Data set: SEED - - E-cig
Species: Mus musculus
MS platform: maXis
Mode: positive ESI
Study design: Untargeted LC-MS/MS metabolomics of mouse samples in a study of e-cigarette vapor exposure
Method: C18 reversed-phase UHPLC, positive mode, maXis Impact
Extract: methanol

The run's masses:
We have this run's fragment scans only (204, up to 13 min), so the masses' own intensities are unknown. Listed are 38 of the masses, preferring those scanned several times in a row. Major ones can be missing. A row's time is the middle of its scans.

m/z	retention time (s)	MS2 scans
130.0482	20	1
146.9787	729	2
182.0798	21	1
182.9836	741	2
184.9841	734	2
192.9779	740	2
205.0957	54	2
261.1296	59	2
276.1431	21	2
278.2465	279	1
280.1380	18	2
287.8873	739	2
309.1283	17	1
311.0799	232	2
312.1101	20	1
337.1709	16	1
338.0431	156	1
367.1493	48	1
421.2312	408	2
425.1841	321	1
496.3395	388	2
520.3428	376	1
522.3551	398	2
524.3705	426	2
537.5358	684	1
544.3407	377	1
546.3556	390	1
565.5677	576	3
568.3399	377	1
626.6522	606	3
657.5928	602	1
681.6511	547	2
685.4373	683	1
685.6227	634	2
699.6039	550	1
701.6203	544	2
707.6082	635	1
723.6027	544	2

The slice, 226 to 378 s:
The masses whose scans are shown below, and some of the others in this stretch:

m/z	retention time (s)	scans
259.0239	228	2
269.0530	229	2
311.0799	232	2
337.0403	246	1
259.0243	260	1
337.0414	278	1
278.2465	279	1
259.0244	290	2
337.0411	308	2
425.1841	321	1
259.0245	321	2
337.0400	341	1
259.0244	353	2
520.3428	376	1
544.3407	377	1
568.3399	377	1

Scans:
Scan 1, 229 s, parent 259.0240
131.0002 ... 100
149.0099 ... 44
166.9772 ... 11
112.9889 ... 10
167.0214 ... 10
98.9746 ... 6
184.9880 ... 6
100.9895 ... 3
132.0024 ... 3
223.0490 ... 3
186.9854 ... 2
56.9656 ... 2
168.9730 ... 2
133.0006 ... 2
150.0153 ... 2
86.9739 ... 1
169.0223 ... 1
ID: Reads as metal adduct ion.

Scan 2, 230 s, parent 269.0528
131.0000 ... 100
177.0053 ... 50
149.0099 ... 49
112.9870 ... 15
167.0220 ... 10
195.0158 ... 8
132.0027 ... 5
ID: Reads as metal adduct ion.

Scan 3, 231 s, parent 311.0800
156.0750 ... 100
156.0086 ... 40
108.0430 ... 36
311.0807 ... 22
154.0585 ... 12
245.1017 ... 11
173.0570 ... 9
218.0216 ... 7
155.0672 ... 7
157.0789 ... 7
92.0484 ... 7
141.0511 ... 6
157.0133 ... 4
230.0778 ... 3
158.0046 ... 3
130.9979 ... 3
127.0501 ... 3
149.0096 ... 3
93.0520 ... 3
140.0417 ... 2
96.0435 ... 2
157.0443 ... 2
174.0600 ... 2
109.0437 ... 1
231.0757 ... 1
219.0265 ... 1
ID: Likely Sulfadimethoxine, COc1cc(NS(=O)(=O)c2ccc(N)cc2)nc(OC)n1 (C12H14N4O4S, [M+H]+). Likely class: Benzene and substituted derivatives.
Assigned peaks: 92.0484: C6H6N+; 108.0430: C6H6NO+; 154.0585: C6H8N3O2+; 156.0750: C6H10N3O2+; 218.0216: C6H8N3O4S+; 245.1017: C12H13N4O2+; 311.0807: C12H15N4O4S+ precursor
Possible structures for C12H14N4O4S [M+H]+ (probability): Sulfadimethoxine, COc1cc(NS(=O)(=O)c2ccc(N)cc2)nc(OC)n1 0.78; sulphamoprine, COc1cc(OC)nc(NS(=O)(=O)c2ccc(N)cc2)n1 0.09; Sulfadoxine, COc1ncnc(NS(=O)(=O)c2ccc(N)cc2)c1OC 0.05; other 0.08

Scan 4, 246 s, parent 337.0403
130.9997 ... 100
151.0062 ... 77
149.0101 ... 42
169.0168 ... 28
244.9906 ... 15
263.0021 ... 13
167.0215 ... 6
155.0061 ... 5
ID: Reads as metal adduct ion.

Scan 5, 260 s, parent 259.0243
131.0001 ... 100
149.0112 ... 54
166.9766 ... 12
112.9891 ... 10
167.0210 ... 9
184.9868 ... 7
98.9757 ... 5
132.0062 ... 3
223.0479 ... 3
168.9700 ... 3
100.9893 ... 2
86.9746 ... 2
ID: Reads as metal adduct ion.

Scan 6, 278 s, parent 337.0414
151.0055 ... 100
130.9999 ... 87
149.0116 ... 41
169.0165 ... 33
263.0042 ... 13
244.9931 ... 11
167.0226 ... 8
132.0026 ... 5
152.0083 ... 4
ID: Reads as metal adduct ion.

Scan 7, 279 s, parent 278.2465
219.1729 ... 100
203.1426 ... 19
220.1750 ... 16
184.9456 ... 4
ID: Tentative composition C18H32NO+. Likely class: Benzene and substituted derivatives.
Assigned peaks: 219.1729: C15H23O+

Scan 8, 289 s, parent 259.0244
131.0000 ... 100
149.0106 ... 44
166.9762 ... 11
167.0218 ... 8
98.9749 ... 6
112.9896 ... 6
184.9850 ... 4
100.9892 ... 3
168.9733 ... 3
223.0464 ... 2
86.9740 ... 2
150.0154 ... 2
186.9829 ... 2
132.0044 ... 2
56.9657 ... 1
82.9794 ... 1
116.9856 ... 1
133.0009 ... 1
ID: Reads as metal adduct ion.

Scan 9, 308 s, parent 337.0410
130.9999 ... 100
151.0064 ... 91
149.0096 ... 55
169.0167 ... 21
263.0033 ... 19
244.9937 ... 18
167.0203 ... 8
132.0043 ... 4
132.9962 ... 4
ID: Reads as metal adduct ion.

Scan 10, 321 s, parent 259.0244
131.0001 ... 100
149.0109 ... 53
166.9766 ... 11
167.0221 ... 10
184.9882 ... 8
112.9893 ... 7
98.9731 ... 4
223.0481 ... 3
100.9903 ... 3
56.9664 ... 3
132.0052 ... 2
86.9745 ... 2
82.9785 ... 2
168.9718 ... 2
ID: Reads as metal adduct ion.

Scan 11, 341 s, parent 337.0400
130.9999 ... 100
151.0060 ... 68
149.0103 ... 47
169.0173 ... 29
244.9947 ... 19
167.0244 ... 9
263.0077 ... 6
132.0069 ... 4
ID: Reads as metal adduct ion.

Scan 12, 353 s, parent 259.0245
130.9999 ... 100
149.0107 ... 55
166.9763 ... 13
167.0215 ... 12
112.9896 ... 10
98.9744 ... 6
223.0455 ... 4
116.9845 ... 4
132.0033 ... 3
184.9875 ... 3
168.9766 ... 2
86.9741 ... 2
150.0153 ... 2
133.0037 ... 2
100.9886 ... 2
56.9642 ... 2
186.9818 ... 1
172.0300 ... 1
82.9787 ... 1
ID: Reads as metal adduct ion.

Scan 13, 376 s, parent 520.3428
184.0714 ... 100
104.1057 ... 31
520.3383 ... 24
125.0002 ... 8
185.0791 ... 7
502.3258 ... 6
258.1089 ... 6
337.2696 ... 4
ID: C26H51NO7P+; most likely C26H50NO7P as [M+H]+. No structure assigned. Likely class: Glycerophospholipids.
Assigned peaks: 104.1057: C5H14NO+; 184.0714: C5H15NO4P+; 185.0791: C9H13O4+; 337.2696: C21H37O3+; 502.3258: C26H49NO6P+; 520.3383: C26H51NO7P+ precursor

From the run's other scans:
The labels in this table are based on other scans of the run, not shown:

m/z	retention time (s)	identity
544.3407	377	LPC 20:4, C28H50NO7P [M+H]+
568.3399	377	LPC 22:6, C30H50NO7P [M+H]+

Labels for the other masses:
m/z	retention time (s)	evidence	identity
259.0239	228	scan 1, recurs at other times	probably a metal adduct ion (perhaps background, or a peak's tail)
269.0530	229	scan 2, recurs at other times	probably a metal adduct ion (perhaps background, or a peak's tail)
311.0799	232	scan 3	likely Sulfadimethoxine, C12H14N4O4S [M+H]+, often an added standard
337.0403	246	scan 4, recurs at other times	probably a metal adduct ion (perhaps background, or a peak's tail)
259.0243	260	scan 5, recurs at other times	probably a metal adduct ion (perhaps background, or a peak's tail)
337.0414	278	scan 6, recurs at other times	probably a metal adduct ion (perhaps background, or a peak's tail)
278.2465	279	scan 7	tentatively C18H32NO+
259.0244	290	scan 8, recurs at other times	probably a metal adduct ion (perhaps background, or a peak's tail)
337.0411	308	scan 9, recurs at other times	probably a metal adduct ion (perhaps background, or a peak's tail)
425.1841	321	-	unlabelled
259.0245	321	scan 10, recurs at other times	probably a metal adduct ion (perhaps background, or a peak's tail)
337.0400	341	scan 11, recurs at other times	probably a metal adduct ion (perhaps background, or a peak's tail)
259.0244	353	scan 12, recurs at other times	probably a metal adduct ion (perhaps background, or a peak's tail)
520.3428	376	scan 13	probably C26H50NO7P [M+H]+